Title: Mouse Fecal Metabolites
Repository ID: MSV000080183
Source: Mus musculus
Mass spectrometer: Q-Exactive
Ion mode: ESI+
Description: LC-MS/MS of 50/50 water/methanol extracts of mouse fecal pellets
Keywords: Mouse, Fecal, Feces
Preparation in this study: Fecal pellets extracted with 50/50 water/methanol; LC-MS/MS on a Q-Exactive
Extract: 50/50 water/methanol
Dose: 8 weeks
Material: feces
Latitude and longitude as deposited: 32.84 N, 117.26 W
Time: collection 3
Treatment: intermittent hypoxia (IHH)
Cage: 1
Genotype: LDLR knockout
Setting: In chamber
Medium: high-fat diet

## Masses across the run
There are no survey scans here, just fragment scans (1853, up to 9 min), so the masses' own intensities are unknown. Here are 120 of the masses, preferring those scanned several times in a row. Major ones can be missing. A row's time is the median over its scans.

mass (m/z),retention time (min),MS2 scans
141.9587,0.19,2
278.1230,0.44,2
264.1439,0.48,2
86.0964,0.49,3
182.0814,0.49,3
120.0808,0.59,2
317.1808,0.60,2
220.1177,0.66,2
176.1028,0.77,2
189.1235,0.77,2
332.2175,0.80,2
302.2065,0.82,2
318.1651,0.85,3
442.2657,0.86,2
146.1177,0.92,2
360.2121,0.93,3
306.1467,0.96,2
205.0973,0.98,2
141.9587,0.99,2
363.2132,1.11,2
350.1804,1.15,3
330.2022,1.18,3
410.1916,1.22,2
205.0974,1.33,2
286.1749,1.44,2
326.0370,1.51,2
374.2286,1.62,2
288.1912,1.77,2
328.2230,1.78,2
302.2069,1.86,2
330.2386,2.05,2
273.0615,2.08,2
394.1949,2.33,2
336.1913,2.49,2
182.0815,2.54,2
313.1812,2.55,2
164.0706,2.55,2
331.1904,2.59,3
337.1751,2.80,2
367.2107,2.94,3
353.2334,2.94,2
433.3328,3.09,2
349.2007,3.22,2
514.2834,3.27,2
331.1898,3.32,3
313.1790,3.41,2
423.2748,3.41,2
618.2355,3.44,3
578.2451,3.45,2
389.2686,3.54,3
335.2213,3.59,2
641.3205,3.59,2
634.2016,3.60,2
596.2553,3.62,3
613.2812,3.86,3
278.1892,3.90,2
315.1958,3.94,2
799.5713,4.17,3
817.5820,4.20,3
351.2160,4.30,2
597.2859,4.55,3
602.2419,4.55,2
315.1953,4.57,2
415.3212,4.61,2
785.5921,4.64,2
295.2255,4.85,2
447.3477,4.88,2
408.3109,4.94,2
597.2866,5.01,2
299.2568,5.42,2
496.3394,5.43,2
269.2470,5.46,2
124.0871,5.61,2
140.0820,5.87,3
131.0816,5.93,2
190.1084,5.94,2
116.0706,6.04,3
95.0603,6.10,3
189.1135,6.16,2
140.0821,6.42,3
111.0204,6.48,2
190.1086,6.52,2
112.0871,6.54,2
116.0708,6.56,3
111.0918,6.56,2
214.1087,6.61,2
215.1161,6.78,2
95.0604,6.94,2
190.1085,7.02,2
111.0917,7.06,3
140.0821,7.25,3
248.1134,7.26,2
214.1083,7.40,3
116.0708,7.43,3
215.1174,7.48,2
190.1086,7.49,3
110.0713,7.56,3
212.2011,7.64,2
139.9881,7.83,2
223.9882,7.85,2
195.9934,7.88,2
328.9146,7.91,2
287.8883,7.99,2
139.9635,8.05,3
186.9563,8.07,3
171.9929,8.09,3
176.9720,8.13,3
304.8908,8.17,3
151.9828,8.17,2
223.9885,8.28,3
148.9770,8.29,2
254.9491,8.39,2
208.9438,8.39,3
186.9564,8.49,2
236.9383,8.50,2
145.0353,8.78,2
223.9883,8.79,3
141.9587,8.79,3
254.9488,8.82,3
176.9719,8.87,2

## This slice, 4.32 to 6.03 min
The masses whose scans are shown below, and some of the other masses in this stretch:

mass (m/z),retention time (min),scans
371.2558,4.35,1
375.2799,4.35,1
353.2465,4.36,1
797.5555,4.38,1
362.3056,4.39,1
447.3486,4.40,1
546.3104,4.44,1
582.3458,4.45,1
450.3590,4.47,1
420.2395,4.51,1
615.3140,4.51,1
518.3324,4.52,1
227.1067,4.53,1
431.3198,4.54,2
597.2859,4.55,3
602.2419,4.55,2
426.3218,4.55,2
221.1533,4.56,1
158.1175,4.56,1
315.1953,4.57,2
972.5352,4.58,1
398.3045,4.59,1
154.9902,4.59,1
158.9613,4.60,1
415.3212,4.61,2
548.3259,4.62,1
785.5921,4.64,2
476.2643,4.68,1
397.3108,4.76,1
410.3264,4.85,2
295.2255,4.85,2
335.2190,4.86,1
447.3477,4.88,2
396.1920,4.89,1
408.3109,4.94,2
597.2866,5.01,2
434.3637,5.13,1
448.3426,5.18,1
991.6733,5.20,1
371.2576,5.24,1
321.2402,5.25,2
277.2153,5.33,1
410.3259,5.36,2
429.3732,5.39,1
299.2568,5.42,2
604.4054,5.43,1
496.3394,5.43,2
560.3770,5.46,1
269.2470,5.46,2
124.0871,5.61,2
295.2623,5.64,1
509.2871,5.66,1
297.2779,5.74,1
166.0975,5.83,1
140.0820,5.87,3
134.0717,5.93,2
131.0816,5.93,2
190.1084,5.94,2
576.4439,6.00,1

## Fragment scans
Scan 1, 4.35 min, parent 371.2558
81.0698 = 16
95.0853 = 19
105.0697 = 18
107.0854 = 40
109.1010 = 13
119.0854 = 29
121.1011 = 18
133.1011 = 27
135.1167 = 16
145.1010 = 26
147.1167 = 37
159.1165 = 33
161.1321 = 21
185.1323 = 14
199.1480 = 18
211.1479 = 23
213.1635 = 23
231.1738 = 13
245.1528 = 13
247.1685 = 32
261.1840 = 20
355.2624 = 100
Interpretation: Ion formula C24H35O3+; adduct and structure open. Class: Steroids and steroid derivatives.
Annotated peaks: 261.1840: C17H25O2+; 247.1685: C16H23O2+; 245.1528: C16H21O2+; 231.1738: C16H23O+; 213.1635: C16H21+; 211.1479: C16H19+; 199.1480: C15H19+; 185.1323: C14H17+; 161.1321: C12H17+; 159.1165: C12H15+; 147.1167: C11H15+; 145.1010: C11H13+; 135.1167: C10H15+; 133.1011: C10H13+; 121.1011: C9H13+; 119.0854: C9H11+; 109.1010: C8H13+; 107.0854: C8H11+; 105.0697: C8H9+; 95.0853: C7H11+; 81.0698: C6H9+

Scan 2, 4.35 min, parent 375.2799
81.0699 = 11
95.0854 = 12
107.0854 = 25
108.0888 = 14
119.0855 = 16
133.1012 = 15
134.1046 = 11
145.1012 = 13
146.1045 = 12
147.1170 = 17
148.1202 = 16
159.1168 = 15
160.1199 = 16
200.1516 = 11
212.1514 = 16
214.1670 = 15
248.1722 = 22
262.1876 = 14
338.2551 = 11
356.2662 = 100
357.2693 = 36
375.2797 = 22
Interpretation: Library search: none. No formula scored well. Fragments with one fitting formula: 159.1168 C12H15+, 147.1170 C11H15+, 145.1012 C11H13+, 133.1012 C10H13+, 119.0855 C9H11+, 107.0854 C8H11+, 95.0854 C7H11+, 81.0699 C6H9+.

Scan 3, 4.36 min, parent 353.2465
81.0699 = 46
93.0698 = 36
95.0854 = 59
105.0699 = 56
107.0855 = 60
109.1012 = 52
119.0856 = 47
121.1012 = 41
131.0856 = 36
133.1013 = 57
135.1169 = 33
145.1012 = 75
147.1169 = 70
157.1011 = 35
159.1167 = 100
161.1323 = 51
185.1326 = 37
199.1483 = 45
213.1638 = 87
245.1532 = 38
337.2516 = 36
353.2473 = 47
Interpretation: Best ion formula, uncertain: C24H33O2+. A better scan would help confirm this.
Annotated peaks: 353.2473: precursor; 245.1532: C16H21O2+; 213.1638: C16H21+; 199.1483: C15H19+; 185.1326: C14H17+; 161.1323: C12H17+; 159.1167: C12H15+; 157.1011: C12H13+; 147.1169: C11H15+; 145.1012: C11H13+; 135.1169: C10H15+; 133.1013: C10H13+; 131.0856: C10H11+; 121.1012: C9H13+; 119.0856: C9H11+; 109.1012: C8H13+; 107.0855: C8H11+; 105.0699: C8H9+; 95.0854: C7H11+; 93.0698: C7H9+; 81.0699: C6H9+

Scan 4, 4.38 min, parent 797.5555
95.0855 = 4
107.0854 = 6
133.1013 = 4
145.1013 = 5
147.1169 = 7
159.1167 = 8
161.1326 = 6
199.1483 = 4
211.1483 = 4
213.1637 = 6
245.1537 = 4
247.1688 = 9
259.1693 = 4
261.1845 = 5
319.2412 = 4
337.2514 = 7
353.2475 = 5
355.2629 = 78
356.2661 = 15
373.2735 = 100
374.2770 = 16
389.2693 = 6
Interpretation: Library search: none. No formula scored well. Fragments with one fitting formula: 161.1326 C12H17+, 159.1167 C12H15+, 147.1169 C11H15+, 145.1013 C11H13+, 107.0854 C8H11+.

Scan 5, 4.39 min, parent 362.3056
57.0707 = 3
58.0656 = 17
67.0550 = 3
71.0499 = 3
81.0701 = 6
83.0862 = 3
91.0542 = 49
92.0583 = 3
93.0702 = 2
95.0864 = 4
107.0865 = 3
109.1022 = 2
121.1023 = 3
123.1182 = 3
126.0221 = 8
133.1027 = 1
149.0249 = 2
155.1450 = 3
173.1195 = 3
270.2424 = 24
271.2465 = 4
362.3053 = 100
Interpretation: [M]+ of C23H40NO2; probably C[N+](C)(CCCCCCCCCCCCCC(=O)O)Cc1ccccc1 or a near isomer. Class: Benzene and substituted derivatives.
Annotated peaks: 362.3053: precursor; 270.2424: C16H32NO2+ loss of C7H8; 109.1022: C8H13+; 107.0865: C8H11+; 95.0864: C7H11+; 93.0702: C7H9+; 91.0542: C7H7+; 83.0862: C6H11+; 81.0701: C6H9+; 71.0499: C4H7O+; 67.0550: C5H7+; 58.0656: C3H8N+; 57.0707: C4H9+

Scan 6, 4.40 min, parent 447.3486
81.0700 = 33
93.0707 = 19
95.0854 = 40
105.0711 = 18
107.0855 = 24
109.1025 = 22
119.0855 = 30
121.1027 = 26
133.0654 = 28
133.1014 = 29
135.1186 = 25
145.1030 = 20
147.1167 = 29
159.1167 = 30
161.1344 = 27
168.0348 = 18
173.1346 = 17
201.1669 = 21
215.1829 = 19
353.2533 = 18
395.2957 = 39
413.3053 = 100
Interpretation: Best ion formula, uncertain: C28H47O4+.
Annotated peaks: 413.3053: C27H41O3+; 395.2957: C27H39O2+; 159.1167: C12H15+; 147.1167: C11H15+; 133.1014: C10H13+; 133.0654: C9H9O+; 119.0855: C9H11+; 107.0855: C8H11+; 95.0854: C7H11+; 93.0707: C7H9+; 81.0700: C6H9+

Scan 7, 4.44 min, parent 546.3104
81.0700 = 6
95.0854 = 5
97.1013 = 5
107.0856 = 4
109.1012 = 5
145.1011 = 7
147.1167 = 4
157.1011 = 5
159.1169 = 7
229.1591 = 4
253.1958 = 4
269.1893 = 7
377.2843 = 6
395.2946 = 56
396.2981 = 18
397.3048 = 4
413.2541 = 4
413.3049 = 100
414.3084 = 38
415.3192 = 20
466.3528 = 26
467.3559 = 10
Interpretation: Best ion formula, uncertain: C27H48NO8S+. A better scan would help confirm this.

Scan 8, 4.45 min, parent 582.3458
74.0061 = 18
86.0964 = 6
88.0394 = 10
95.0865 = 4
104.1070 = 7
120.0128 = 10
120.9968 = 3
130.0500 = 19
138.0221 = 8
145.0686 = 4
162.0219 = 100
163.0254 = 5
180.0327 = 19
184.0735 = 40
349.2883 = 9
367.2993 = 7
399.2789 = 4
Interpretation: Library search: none. Formula candidates: C31H52NO7S+, score 0.24. Fragments with one fitting formula: 130.0500 C5H8NO3+, 104.1070 C5H14NO+, 88.0394 C3H6NO2+, 86.0964 C5H12N+.

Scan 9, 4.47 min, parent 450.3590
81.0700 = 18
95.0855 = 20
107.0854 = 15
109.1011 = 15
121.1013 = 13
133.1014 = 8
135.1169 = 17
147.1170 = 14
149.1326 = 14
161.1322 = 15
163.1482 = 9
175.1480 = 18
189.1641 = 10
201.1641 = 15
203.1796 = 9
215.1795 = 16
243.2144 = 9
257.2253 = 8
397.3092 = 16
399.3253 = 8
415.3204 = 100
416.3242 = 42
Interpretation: Ion C27H48NO4+, likely [M+NH4]+ of C27H44O4; structure open. Class: Steroids and steroid derivatives.
Annotated peaks: 415.3204: C27H43O3+ loss of H2O + NH3; 397.3092: C27H41O2+ loss of 2 H2O + NH3; 257.2253: C19H29+; 215.1795: C16H23+; 203.1796: C15H23+; 201.1641: C15H21+; 189.1641: C14H21+; 175.1480: C13H19+; 163.1482: C12H19+; 161.1322: C12H17+; 149.1326: C11H17+; 147.1170: C11H15+; 135.1169: C10H15+; 133.1014: C10H13+; 121.1013: C9H13+; 109.1011: C8H13+; 107.0854: C8H11+; 95.0855: C7H11+; 81.0700: C6H9+

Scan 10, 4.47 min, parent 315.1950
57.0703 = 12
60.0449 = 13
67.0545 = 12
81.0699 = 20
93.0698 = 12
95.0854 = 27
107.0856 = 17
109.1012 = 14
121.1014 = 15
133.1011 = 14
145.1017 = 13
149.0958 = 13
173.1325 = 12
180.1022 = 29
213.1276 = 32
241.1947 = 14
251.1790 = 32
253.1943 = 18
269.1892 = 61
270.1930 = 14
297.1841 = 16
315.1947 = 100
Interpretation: Ion C20H27O3+, likely [M+H]+ of C20H26O3; structure open. Class: Prenol lipids.
Annotated peaks: 315.1947: precursor; 297.1841: C20H25O2+ loss of H2O; 269.1892: C19H25O+ loss of CH2O2; 253.1943: C19H25+ loss of CH2O3; 251.1790: C19H23+ loss of CH2O2 + H2O; 241.1947: C18H25+ loss of C2H2O3; 213.1276: C15H17O+; 173.1325: C13H17+; 149.0958: C10H13O+; 145.1017: C11H13+; 133.1011: C10H13+; 121.1014: C9H13+; 109.1012: C8H13+; 107.0856: C8H11+; 95.0854: C7H11+; 93.0698: C7H9+; 81.0699: C6H9+; 67.0545: C5H7+; 57.0703: C4H9+

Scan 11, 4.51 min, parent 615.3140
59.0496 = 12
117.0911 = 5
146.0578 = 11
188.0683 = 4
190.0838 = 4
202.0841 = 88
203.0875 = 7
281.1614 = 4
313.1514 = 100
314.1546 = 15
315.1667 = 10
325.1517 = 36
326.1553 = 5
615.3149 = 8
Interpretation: Tentatively Urobilinogen, CCC1=C(C)C(Cc2[nH]c(Cc3[nH]c(CC4NC(=O)C(C)=C4CC)c(C)c3CCC(=O)O)c(CCC(=O)O)c2C)NC1=O (C33H44N4O6, [M+Na]+). Class: Tetrapyrroles and derivatives.
Annotated peaks: 615.3149: precursor; 202.0841: C10H13NNaO2+; 190.0838: C9H13NNaO2+; 146.0578: C7H9NNaO+; 117.0911: C6H13O2+; 59.0496: C3H7O+
Structure candidates for C33H44N4O6 [M+Na]+, most likely first: Urobilinogen, CCC1=C(C)C(Cc2[nH]c(Cc3[nH]c(CC4NC(=O)C(C)=C4CC)c(C)c3CCC(=O)O)c(CCC(=O)O)c2C)NC1=O 56%; CCC1=C(C)C(Cc2[nH]c(Cc3[nH]c(CC4NC(=O)C(CC)=C4C)c(C)c3CCC(=O)O)c(CCC(=O)O)c2C)NC1=O 16%; not listed 28%

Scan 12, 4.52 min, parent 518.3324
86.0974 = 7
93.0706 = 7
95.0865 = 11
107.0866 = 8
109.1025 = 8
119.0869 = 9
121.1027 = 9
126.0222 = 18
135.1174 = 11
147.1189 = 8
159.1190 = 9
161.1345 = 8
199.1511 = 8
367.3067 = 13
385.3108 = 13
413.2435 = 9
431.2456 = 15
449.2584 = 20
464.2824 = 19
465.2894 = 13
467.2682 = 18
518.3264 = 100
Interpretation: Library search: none. No formula scored well. Fragments with one fitting formula: 135.1174 C10H15+, 107.0866 C8H11+, 95.0865 C7H11+, 93.0706 C7H9+, 86.0974 C5H12N+.

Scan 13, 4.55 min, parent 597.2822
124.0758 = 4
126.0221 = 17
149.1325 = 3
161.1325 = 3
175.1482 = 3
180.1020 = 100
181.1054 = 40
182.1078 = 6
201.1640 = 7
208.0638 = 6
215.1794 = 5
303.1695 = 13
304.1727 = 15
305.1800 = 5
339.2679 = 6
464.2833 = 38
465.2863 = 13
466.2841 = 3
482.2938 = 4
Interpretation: [M+NH4]+ of C26H45NO9S2; probably Taurochenodeoxycholic acid 3-sulfate, CC(CCC(=O)NCCS(=O)(=O)O)C1CCC2C3C(O)CC4CC(OS(=O)(=O)O)CCC4(C)C3CCC12C or a near isomer. Class: Steroids and steroid derivatives.
Annotated peaks: 464.2833: C22H42NO9+; 339.2679: C24H35O+; 305.1800: C15H29O4S+; 304.1727: C18H26NOS+; 303.1695: C17H23N2O3+; 215.1794: C16H23+; 208.0638: C7H14NO4S+; 201.1640: C15H21+; 180.1020: C10H14NO2+; 126.0221: C2H8NO3S+; 124.0758: C7H10NO+
Structure candidates for C26H45NO9S2 [M+NH4]+, most likely first: Taurochenodeoxycholic acid 3-sulfate, CC(CCC(=O)NCCS(=O)(=O)O)C1CCC2C3C(O)CC4CC(OS(=O)(=O)O)CCC4(C)C3CCC12C 44%; Taurochenodeoxycholic acid 7-sulfate, CC(CCC(=O)NCCS(=O)(=O)O)C1CCC2C3C(OS(=O)(=O)O)CC4CC(O)CCC4(C)C3CCC12C 8%; taurodeoxycholic acid 3-sulfate, CC(CCC(=O)NCCS(=O)(=O)O)C1CCC2C3CCC4CC(OS(=O)(=O)O)CCC4(C)C3CC(O)C12C 7%; not listed 41%

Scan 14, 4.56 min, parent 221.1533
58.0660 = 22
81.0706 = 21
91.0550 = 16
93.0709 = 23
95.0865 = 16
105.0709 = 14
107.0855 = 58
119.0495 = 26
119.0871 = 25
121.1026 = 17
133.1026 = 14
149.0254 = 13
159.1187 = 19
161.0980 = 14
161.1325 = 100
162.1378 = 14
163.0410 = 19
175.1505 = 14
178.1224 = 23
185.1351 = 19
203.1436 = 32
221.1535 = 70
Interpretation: Ion C14H21O2+, likely [M+H]+ of C14H20O2; structure open.
Annotated peaks: 221.1535: precursor; 203.1436: C14H19O+ loss of H2O; 161.1325: C12H17+ loss of C2H4O2; 119.0495: C8H7O+; 107.0855: C8H11+; 105.0709: C8H9+; 95.0865: C7H11+; 93.0709: C7H9+; 91.0550: C7H7+; 81.0706: C6H9+

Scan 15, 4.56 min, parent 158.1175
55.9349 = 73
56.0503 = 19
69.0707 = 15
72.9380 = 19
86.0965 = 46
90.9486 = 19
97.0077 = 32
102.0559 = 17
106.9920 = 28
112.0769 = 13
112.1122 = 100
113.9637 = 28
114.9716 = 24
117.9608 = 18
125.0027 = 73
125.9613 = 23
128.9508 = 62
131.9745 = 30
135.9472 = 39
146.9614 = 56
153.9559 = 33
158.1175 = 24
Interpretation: Ion C8H16NO2+, likely [M+H]+ of C8H15NO2; structure open. Some main peaks are unassigned, so the spectrum may be mixed.

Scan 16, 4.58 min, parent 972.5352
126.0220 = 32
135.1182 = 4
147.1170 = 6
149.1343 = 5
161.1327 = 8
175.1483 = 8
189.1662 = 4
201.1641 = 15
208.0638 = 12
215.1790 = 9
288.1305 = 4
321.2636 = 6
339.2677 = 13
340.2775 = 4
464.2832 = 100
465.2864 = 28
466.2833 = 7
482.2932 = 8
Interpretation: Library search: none. No formula scored well. Fragments with one fitting formula: 161.1327 C12H17+, 147.1170 C11H15+.

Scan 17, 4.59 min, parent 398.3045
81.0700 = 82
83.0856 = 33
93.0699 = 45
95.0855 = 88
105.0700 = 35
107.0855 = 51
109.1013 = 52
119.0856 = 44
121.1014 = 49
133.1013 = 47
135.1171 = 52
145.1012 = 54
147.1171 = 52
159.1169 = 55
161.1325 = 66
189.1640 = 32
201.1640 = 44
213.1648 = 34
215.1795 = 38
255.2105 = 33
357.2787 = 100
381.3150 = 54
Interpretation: Best ion formula, uncertain: C26H40NO2+.
Annotated peaks: 357.2787: C24H37O2+ loss of C2H3N; 255.2105: C19H27+; 215.1795: C16H23+; 213.1648: C16H21+; 201.1640: C15H21+; 189.1640: C14H21+; 161.1325: C12H17+; 159.1169: C12H15+; 147.1171: C11H15+; 145.1012: C11H13+; 135.1171: C10H15+; 133.1013: C10H13+; 121.1014: C9H13+; 119.0856: C9H11+; 109.1013: C8H13+; 107.0855: C8H11+; 105.0700: C8H9+; 95.0855: C7H11+; 93.0699: C7H9+; 83.0856: C6H11+; 81.0700: C6H9+

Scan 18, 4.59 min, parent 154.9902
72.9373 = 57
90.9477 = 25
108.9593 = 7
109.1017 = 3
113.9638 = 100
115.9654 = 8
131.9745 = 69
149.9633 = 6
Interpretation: Reads as inorganic or metal-containing ion.

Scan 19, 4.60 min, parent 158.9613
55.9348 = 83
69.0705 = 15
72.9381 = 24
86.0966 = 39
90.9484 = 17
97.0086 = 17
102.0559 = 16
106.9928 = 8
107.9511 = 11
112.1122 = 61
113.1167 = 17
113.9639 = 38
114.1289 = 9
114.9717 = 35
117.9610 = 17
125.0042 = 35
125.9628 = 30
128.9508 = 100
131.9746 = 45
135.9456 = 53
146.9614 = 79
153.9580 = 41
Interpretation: Reads as inorganic or metal-containing ion.

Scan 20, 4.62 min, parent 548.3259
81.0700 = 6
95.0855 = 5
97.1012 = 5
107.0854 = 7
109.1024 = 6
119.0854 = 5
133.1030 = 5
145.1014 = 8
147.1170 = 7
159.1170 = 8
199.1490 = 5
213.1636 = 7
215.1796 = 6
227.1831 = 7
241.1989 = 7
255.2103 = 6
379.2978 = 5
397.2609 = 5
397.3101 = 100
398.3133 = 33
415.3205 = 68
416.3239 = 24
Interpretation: Ion C27H50NO8S+, likely [M+NH4]+ of C27H46O8S; structure open.

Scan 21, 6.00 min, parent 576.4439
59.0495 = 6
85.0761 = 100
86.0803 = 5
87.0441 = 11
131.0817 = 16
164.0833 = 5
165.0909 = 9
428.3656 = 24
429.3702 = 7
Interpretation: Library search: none. No formula scored well. Fragments with one fitting formula: 87.0441 C4H7O2+, 85.0761 C4H9N2+, 59.0495 C3H7O+.

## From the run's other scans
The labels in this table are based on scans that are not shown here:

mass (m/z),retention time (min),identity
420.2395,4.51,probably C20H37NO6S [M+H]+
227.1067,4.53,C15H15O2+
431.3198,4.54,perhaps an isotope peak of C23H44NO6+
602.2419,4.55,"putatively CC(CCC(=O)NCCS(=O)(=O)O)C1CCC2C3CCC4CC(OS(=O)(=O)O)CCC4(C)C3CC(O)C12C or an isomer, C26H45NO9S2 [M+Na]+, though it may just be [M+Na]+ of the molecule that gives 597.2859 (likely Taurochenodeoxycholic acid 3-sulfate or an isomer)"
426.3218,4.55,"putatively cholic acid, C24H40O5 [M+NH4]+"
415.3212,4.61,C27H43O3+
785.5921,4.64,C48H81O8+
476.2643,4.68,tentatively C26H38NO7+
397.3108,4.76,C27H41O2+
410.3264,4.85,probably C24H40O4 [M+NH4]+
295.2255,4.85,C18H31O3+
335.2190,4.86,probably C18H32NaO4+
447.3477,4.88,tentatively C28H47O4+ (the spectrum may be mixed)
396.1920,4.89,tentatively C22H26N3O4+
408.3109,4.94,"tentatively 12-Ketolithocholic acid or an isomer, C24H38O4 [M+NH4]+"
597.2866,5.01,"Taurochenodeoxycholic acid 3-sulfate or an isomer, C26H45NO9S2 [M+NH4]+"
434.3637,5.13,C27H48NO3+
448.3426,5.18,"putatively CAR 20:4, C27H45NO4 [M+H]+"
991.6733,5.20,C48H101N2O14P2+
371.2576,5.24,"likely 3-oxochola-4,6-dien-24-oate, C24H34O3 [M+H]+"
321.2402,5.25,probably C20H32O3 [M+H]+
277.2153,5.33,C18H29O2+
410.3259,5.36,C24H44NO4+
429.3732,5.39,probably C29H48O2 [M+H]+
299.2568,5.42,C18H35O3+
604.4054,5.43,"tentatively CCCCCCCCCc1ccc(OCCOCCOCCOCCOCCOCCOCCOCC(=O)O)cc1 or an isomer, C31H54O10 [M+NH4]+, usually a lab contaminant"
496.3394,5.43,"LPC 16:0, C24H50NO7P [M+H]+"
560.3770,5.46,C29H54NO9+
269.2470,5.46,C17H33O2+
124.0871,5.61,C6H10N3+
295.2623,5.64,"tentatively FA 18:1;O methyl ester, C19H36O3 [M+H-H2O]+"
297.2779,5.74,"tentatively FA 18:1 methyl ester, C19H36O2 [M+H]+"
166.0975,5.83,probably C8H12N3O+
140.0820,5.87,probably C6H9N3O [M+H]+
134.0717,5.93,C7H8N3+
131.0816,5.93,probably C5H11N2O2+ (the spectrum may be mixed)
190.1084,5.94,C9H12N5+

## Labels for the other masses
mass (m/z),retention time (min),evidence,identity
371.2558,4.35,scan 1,C24H35O3+
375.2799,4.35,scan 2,unknown
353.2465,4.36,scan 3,tentatively C24H33O2+
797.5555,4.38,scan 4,unknown
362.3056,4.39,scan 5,"likely C[N+](C)(CCCCCCCCCCCCCC(=O)O)Cc1ccccc1 or an isomer, C23H40NO2 [M]+"
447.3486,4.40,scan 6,tentatively C28H47O4+
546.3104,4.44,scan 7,tentatively C27H48NO8S+
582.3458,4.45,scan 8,unknown
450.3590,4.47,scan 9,probably C27H44O4 [M+NH4]+
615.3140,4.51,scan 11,"tentatively Urobilinogen, C33H44N4O6 [M+Na]+"
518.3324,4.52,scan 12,unknown
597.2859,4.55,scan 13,"likely Taurochenodeoxycholic acid 3-sulfate or an isomer, C26H45NO9S2 [M+NH4]+"
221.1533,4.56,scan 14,probably C14H20O2 [M+H]+
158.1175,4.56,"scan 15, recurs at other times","probably C8H15NO2 [M+H]+ (the spectrum may be mixed) (perhaps background, or a peak's tail)"
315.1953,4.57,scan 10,probably C20H26O3 [M+H]+
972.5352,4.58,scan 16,unknown
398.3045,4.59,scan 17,tentatively C26H40NO2+
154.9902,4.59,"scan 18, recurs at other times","probably an inorganic or metal-containing ion (perhaps background, or a peak's tail)"
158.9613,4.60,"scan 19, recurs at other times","probably an inorganic or metal-containing ion (perhaps background, or a peak's tail)"
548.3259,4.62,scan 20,probably C27H46O8S [M+NH4]+
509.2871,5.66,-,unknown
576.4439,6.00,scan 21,unknown